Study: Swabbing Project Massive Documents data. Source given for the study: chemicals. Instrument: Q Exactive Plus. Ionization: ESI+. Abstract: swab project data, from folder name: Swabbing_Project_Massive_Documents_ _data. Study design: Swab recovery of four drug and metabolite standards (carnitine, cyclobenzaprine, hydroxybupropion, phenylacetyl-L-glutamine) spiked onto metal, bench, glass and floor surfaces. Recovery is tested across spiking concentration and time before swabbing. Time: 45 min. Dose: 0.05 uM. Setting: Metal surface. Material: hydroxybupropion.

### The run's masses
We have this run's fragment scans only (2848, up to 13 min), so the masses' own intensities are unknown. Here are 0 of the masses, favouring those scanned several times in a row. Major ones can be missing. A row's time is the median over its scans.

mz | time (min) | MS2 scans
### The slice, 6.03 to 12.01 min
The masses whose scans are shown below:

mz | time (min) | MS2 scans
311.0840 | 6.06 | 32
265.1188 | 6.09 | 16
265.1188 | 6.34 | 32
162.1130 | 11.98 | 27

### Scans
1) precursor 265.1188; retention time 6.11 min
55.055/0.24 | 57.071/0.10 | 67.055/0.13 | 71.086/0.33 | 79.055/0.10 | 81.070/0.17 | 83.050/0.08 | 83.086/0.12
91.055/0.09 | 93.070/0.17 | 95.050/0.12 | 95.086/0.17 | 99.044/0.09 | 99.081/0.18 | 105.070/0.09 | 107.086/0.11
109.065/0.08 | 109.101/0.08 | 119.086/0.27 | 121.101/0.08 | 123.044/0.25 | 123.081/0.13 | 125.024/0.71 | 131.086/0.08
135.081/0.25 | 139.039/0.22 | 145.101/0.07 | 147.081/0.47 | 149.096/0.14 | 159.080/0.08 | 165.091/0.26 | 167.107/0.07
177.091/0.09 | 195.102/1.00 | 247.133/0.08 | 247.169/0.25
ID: Composition C13H17N2O4+; not identified further. A better scan would help confirm this.
Annotated peaks: m/z 195.102 C11H15O3+; m/z 177.091 C11H13O2+; m/z 167.107 C10H15O2+; m/z 165.091 C10H13O2+; m/z 159.080 C11H11O+; m/z 149.096 C10H13O+; m/z 147.081 C10H11O+; m/z 145.101 C11H13+; m/z 139.039 C7H7O3+; m/z 135.081 C9H11O+; m/z 131.086 C10H11+; m/z 125.024 C6H5O3+; m/z 123.081 C8H11O+; m/z 123.044 C7H7O2+; m/z 119.086 C9H11+; m/z 109.101 C8H13+; m/z 109.065 C7H9O+; m/z 107.086 C8H11+; m/z 105.070 C8H9+; m/z 99.081 C6H11O+; m/z 99.044 C5H7O2+; m/z 95.086 C7H11+; m/z 95.050 C6H7O+; m/z 93.070 C7H9+; m/z 91.055 C7H7+; m/z 83.086 C6H11+; m/z 83.050 C5H7O+; m/z 81.070 C6H9+; m/z 79.055 C6H7+; m/z 71.086 C5H11+; m/z 67.055 C5H7+; m/z 57.071 C4H9+; m/z 55.055 C4H7+

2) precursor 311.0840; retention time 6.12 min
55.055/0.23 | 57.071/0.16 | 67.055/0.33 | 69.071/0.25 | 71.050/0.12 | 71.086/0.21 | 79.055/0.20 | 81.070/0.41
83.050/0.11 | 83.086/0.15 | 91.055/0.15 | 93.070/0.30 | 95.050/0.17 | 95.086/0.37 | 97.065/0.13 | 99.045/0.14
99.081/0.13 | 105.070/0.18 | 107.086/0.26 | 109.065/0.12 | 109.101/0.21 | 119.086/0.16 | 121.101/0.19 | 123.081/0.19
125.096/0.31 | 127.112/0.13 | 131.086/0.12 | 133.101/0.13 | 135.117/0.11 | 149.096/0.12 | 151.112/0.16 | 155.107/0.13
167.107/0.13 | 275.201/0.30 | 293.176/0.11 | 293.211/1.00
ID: Small ions: 131.086 C10H11+, 119.086 C9H11+, 109.101 C8H13+, 107.086 C8H11+, 105.070 C8H9+, 95.086 C7H11+, 93.070 C7H9+, 91.055 C7H7+, 83.086 C6H11+, 83.050 C5H7O+, 81.070 C6H9+, 79.055 C6H7+, 71.086 C5H11+, 71.050 C4H7O+, 69.071 C5H9+, 67.055 C5H7+, 57.071 C4H9+, 55.055 C4H7+.

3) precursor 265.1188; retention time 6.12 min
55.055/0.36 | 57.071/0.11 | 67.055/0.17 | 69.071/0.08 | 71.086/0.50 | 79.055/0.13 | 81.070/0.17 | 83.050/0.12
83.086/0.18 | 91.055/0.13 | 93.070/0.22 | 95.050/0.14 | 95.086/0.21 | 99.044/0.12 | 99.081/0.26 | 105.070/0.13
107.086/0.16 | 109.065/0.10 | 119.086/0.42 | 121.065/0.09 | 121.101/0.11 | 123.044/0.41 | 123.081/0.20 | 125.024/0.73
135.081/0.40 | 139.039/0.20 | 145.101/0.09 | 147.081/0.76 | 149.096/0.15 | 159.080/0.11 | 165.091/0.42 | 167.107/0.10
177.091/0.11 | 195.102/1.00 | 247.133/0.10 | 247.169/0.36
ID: [M+H]+ of C13H16N2O4; best candidate, uncertain: Phenylacetylglutamine, NC(=O)CCC(NC(=O)Cc1ccccc1)C(=O)O. Likely class: Carboxylic acids and derivatives. A better scan would help confirm this.
Candidates for C13H16N2O4 [M+H]+, with the chance of each: Phenylacetylglutamine, NC(=O)CCC(NC(=O)Cc1ccccc1)C(=O)O 65%; something else 35%
Annotated peaks: m/z 195.102 C11H15O3+; m/z 177.091 C11H13O2+; m/z 167.107 C10H15O2+; m/z 165.091 C10H13O2+; m/z 159.080 C11H11O+; m/z 149.096 C10H13O+; m/z 147.081 C10H11O+; m/z 145.101 C11H13+; m/z 139.039 C7H7O3+; m/z 135.081 C9H11O+; m/z 125.024 C6H5O3+; m/z 123.081 C8H11O+; m/z 123.044 C7H7O2+; m/z 121.065 C8H9O+; m/z 119.086 C9H11+; m/z 109.065 C7H9O+; m/z 107.086 C8H11+; m/z 105.070 C8H9+; m/z 99.081 C6H11O+; m/z 99.044 C5H7O2+; m/z 95.086 C7H11+; m/z 95.050 C6H7O+; m/z 93.070 C7H9+; m/z 91.055 C7H7+; m/z 83.086 C6H11+; m/z 83.050 C5H7O+; m/z 81.070 C6H9+; m/z 79.055 C6H7+; m/z 71.086 C5H11+; m/z 69.071 C5H9+; m/z 67.055 C5H7+; m/z 57.071 C4H9+; m/z 55.055 C4H7+

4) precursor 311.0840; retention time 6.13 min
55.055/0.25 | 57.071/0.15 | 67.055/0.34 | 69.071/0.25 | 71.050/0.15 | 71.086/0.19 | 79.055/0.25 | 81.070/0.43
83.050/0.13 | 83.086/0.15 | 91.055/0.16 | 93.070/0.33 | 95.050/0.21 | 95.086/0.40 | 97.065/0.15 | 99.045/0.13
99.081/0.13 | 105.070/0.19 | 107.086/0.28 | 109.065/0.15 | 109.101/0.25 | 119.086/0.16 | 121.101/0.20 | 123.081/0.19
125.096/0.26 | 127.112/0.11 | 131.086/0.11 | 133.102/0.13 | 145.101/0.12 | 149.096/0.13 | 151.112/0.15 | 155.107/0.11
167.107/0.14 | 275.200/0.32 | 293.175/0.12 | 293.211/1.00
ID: Small ions: 145.101 C11H13+, 131.086 C10H11+, 119.086 C9H11+, 109.101 C8H13+, 107.086 C8H11+, 105.070 C8H9+, 95.086 C7H11+, 93.070 C7H9+, 91.055 C7H7+, 83.086 C6H11+, 83.050 C5H7O+, 81.070 C6H9+, 79.055 C6H7+, 71.086 C5H11+, 71.050 C4H7O+, 69.071 C5H9+, 67.055 C5H7+, 57.071 C4H9+, 55.055 C4H7+.

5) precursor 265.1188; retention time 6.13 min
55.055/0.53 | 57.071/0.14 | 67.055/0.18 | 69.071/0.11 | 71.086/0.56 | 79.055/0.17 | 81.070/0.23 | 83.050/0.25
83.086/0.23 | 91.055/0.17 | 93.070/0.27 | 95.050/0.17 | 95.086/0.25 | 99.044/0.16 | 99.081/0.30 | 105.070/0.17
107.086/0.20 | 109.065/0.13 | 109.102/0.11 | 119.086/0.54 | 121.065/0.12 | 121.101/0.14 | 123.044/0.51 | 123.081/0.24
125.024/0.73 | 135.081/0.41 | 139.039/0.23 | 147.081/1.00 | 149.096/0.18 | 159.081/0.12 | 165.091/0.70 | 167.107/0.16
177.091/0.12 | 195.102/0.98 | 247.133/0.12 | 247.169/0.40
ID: Ion formula probably C13H17N2O4+.
Annotated peaks: m/z 195.102 C11H15O3+; m/z 177.091 C11H13O2+; m/z 167.107 C10H15O2+; m/z 165.091 C10H13O2+; m/z 159.081 C11H11O+; m/z 149.096 C10H13O+; m/z 147.081 C10H11O+; m/z 139.039 C7H7O3+; m/z 135.081 C9H11O+; m/z 125.024 C6H5O3+; m/z 123.081 C8H11O+; m/z 123.044 C7H7O2+; m/z 121.065 C8H9O+; m/z 119.086 C9H11+; m/z 109.102 C8H13+; m/z 109.065 C7H9O+; m/z 107.086 C8H11+; m/z 105.070 C8H9+; m/z 99.081 C6H11O+; m/z 99.044 C5H7O2+; m/z 95.086 C7H11+; m/z 95.050 C6H7O+; m/z 93.070 C7H9+; m/z 91.055 C7H7+; m/z 83.086 C6H11+; m/z 83.050 C5H7O+; m/z 81.070 C6H9+; m/z 79.055 C6H7+; m/z 71.086 C5H11+; m/z 69.071 C5H9+; m/z 67.055 C5H7+; m/z 57.071 C4H9+; m/z 55.055 C4H7+

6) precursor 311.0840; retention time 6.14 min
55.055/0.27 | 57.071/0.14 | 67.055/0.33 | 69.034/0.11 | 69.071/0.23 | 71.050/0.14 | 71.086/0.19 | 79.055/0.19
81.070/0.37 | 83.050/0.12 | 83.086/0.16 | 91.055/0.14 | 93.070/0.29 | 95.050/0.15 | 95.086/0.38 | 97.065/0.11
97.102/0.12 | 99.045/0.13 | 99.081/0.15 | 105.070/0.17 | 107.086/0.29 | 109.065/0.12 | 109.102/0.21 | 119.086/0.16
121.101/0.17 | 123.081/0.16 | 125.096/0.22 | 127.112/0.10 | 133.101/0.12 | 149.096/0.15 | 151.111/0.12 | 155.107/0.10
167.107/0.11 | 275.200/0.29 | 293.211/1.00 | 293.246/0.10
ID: Small ions: 119.086 C9H11+, 109.102 C8H13+, 107.086 C8H11+, 105.070 C8H9+, 97.102 C7H13+, 95.086 C7H11+, 93.070 C7H9+, 91.055 C7H7+, 83.086 C6H11+, 81.070 C6H9+, 79.055 C6H7+, 71.086 C5H11+, 71.050 C4H7O+, 69.071 C5H9+, 69.034 C4H5O+, 67.055 C5H7+, 57.071 C4H9+, 55.055 C4H7+.

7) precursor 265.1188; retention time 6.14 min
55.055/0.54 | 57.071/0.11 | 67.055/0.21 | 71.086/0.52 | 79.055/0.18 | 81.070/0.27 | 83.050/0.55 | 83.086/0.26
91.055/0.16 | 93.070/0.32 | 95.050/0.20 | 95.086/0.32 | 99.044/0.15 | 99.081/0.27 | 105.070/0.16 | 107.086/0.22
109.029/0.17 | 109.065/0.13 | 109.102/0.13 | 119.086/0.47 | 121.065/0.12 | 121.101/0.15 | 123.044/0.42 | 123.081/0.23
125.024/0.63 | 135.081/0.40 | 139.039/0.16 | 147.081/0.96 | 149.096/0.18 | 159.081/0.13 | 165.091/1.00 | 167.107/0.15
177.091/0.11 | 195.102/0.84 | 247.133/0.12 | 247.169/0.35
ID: Ion formula probably C13H17N2O4+.
Annotated peaks: m/z 195.102 C11H15O3+; m/z 177.091 C11H13O2+; m/z 167.107 C10H15O2+; m/z 165.091 C10H13O2+; m/z 159.081 C11H11O+; m/z 149.096 C10H13O+; m/z 147.081 C10H11O+; m/z 139.039 C7H7O3+; m/z 135.081 C9H11O+; m/z 125.024 C6H5O3+; m/z 123.081 C8H11O+; m/z 123.044 C7H7O2+; m/z 121.065 C8H9O+; m/z 119.086 C9H11+; m/z 109.102 C8H13+; m/z 109.065 C7H9O+; m/z 109.029 C6H5O2+; m/z 107.086 C8H11+; m/z 105.070 C8H9+; m/z 99.081 C6H11O+; m/z 99.044 C5H7O2+; m/z 95.086 C7H11+; m/z 95.050 C6H7O+; m/z 93.070 C7H9+; m/z 91.055 C7H7+; m/z 83.086 C6H11+; m/z 83.050 C5H7O+; m/z 81.070 C6H9+; m/z 79.055 C6H7+; m/z 71.086 C5H11+; m/z 67.055 C5H7+; m/z 57.071 C4H9+; m/z 55.055 C4H7+

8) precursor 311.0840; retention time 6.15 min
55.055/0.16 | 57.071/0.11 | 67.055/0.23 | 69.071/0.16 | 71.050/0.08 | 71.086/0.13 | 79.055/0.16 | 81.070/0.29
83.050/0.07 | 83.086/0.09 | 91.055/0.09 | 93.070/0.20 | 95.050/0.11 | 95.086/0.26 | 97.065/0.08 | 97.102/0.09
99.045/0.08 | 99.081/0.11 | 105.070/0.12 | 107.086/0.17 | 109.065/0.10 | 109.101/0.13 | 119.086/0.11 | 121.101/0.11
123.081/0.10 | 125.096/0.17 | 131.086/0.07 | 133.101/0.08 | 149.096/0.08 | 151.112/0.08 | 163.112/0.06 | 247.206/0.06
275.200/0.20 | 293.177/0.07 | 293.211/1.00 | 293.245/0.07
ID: Small ions: 131.086 C10H11+, 119.086 C9H11+, 109.101 C8H13+, 107.086 C8H11+, 105.070 C8H9+, 97.102 C7H13+, 95.086 C7H11+, 93.070 C7H9+, 91.055 C7H7+, 83.086 C6H11+, 81.070 C6H9+, 79.055 C6H7+, 71.086 C5H11+, 71.050 C4H7O+, 69.071 C5H9+, 67.055 C5H7+, 57.071 C4H9+, 55.055 C4H7+.

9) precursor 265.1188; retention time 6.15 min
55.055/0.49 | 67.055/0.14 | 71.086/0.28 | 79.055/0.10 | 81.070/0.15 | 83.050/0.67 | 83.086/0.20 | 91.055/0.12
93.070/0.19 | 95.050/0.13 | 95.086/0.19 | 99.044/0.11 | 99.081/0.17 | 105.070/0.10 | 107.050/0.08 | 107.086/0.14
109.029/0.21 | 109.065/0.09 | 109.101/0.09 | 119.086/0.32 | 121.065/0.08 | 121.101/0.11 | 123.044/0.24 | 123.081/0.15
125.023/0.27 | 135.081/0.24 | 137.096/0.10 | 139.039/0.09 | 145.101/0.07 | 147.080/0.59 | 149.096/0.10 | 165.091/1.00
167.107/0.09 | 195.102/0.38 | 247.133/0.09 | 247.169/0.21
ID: Ion formula probably C13H17N2O4+.
Annotated peaks: m/z 195.102 C11H15O3+; m/z 167.107 C10H15O2+; m/z 165.091 C10H13O2+; m/z 149.096 C10H13O+; m/z 147.080 C10H11O+; m/z 145.101 C11H13+; m/z 139.039 C7H7O3+; m/z 137.096 C9H13O+; m/z 135.081 C9H11O+; m/z 125.023 C6H5O3+; m/z 123.081 C8H11O+; m/z 123.044 C7H7O2+; m/z 121.065 C8H9O+; m/z 119.086 C9H11+; m/z 109.101 C8H13+; m/z 109.065 C7H9O+; m/z 109.029 C6H5O2+; m/z 107.086 C8H11+; m/z 107.050 C7H7O+; m/z 105.070 C8H9+; m/z 99.081 C6H11O+; m/z 99.044 C5H7O2+; m/z 95.086 C7H11+; m/z 95.050 C6H7O+; m/z 93.070 C7H9+; m/z 91.055 C7H7+; m/z 83.086 C6H11+; m/z 83.050 C5H7O+; m/z 81.070 C6H9+; m/z 79.055 C6H7+; m/z 71.086 C5H11+; m/z 67.055 C5H7+; m/z 55.055 C4H7+

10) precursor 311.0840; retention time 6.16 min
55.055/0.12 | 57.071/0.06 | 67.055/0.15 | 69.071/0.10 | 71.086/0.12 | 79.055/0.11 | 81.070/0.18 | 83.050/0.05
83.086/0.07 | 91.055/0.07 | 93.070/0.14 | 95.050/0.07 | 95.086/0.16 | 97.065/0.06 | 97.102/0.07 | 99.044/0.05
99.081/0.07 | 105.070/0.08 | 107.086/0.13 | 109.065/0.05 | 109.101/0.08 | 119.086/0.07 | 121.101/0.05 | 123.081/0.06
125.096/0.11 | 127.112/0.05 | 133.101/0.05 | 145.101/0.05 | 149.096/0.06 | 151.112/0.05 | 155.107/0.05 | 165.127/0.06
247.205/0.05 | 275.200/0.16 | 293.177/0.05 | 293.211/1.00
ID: Small ions: 119.086 C9H11+, 109.101 C8H13+, 107.086 C8H11+, 105.070 C8H9+, 97.102 C7H13+, 95.086 C7H11+, 93.070 C7H9+, 91.055 C7H7+, 83.086 C6H11+, 81.070 C6H9+, 79.055 C6H7+, 71.086 C5H11+, 69.071 C5H9+, 67.055 C5H7+, 57.071 C4H9+, 55.055 C4H7+.

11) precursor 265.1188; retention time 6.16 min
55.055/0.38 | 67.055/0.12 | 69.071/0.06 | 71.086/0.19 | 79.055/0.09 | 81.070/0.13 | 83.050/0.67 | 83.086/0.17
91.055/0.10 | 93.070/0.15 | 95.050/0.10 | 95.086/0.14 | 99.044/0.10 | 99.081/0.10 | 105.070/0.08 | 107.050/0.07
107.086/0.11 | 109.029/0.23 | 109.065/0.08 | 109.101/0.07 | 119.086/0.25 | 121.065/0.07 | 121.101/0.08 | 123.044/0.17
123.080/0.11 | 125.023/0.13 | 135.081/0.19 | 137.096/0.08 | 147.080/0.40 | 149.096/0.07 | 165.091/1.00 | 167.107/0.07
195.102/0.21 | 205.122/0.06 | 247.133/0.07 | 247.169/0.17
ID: Ion formula probably C13H17N2O4+.
Annotated peaks: m/z 195.102 C11H15O3+; m/z 167.107 C10H15O2+; m/z 165.091 C10H13O2+; m/z 149.096 C10H13O+; m/z 147.080 C10H11O+; m/z 137.096 C9H13O+; m/z 135.081 C9H11O+; m/z 125.023 C6H5O3+; m/z 123.080 C8H11O+; m/z 123.044 C7H7O2+; m/z 121.065 C8H9O+; m/z 119.086 C9H11+; m/z 109.101 C8H13+; m/z 109.065 C7H9O+; m/z 109.029 C6H5O2+; m/z 107.086 C8H11+; m/z 107.050 C7H7O+; m/z 105.070 C8H9+; m/z 99.081 C6H11O+; m/z 99.044 C5H7O2+; m/z 95.086 C7H11+; m/z 95.050 C6H7O+; m/z 93.070 C7H9+; m/z 91.055 C7H7+; m/z 83.086 C6H11+; m/z 83.050 C5H7O+; m/z 81.070 C6H9+; m/z 79.055 C6H7+; m/z 71.086 C5H11+; m/z 69.071 C5H9+; m/z 67.055 C5H7+; m/z 55.055 C4H7+

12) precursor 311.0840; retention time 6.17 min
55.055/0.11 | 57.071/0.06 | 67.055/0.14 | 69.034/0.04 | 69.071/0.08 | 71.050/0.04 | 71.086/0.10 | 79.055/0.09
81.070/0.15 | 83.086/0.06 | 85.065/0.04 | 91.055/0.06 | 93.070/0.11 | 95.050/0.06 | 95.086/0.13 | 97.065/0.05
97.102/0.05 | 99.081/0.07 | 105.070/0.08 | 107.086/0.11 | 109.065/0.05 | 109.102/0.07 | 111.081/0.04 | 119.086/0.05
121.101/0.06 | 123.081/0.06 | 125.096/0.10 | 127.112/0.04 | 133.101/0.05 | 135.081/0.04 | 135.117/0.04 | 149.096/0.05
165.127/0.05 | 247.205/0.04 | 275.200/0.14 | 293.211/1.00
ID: Small ions: 119.086 C9H11+, 109.102 C8H13+, 107.086 C8H11+, 105.070 C8H9+, 97.102 C7H13+, 95.086 C7H11+, 93.070 C7H9+, 91.055 C7H7+, 83.086 C6H11+, 81.070 C6H9+, 79.055 C6H7+, 71.086 C5H11+, 69.071 C5H9+, 67.055 C5H7+, 57.071 C4H9+, 55.055 C4H7+.

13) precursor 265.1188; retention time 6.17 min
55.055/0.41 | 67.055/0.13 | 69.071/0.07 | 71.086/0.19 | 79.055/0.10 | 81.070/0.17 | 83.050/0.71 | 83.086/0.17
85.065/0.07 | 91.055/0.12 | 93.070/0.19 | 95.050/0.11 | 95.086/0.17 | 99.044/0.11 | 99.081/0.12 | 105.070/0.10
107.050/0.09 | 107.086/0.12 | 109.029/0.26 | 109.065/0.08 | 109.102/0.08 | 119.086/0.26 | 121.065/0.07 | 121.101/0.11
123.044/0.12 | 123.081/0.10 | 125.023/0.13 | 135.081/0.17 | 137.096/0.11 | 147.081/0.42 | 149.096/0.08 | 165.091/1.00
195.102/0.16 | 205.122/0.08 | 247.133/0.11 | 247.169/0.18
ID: Ion formula probably C13H17N2O4+.
Annotated peaks: m/z 195.102 C11H15O3+; m/z 165.091 C10H13O2+; m/z 149.096 C10H13O+; m/z 147.081 C10H11O+; m/z 137.096 C9H13O+; m/z 135.081 C9H11O+; m/z 125.023 C6H5O3+; m/z 123.081 C8H11O+; m/z 123.044 C7H7O2+; m/z 121.065 C8H9O+; m/z 119.086 C9H11+; m/z 109.102 C8H13+; m/z 109.065 C7H9O+; m/z 109.029 C6H5O2+; m/z 107.086 C8H11+; m/z 107.050 C7H7O+; m/z 105.070 C8H9+; m/z 99.081 C6H11O+; m/z 99.044 C5H7O2+; m/z 95.086 C7H11+; m/z 95.050 C6H7O+; m/z 93.070 C7H9+; m/z 91.055 C7H7+; m/z 85.065 C5H9O+; m/z 83.086 C6H11+; m/z 83.050 C5H7O+; m/z 81.070 C6H9+; m/z 79.055 C6H7+; m/z 71.086 C5H11+; m/z 69.071 C5H9+; m/z 67.055 C5H7+; m/z 55.055 C4H7+

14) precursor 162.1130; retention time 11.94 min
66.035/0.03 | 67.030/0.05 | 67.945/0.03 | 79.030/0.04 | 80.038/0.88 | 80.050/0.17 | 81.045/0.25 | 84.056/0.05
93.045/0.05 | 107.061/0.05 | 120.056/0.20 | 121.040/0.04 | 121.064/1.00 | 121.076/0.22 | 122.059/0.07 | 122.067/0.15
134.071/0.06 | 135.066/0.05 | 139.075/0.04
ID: Composition C7H16NO3+; not identified further. A better scan would help confirm this. Some main peaks are unassigned, so the spectrum may be mixed.

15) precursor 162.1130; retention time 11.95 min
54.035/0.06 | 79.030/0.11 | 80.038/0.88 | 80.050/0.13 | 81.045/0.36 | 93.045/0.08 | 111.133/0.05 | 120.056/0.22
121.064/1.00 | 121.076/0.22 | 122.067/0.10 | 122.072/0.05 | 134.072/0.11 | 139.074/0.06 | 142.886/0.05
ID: Composition C7H16NO3+; not identified further. A better scan would help confirm this. Some main peaks are unassigned, so the spectrum may be mixed.

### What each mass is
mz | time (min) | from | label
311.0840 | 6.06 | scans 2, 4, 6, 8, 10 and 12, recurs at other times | unlabelled (perhaps background, or a peak's tail)
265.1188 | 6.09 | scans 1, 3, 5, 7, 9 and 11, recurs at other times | tentatively Phenylacetylglutamine, C13H16N2O4 [M+H]+ (perhaps background, or a peak's tail)
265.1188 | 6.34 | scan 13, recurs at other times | tentatively C13H17N2O4+ (perhaps background, or a peak's tail)
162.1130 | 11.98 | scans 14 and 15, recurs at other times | probably C7H16NO3+ (the spectrum may be mixed) (perhaps background, or a peak's tail)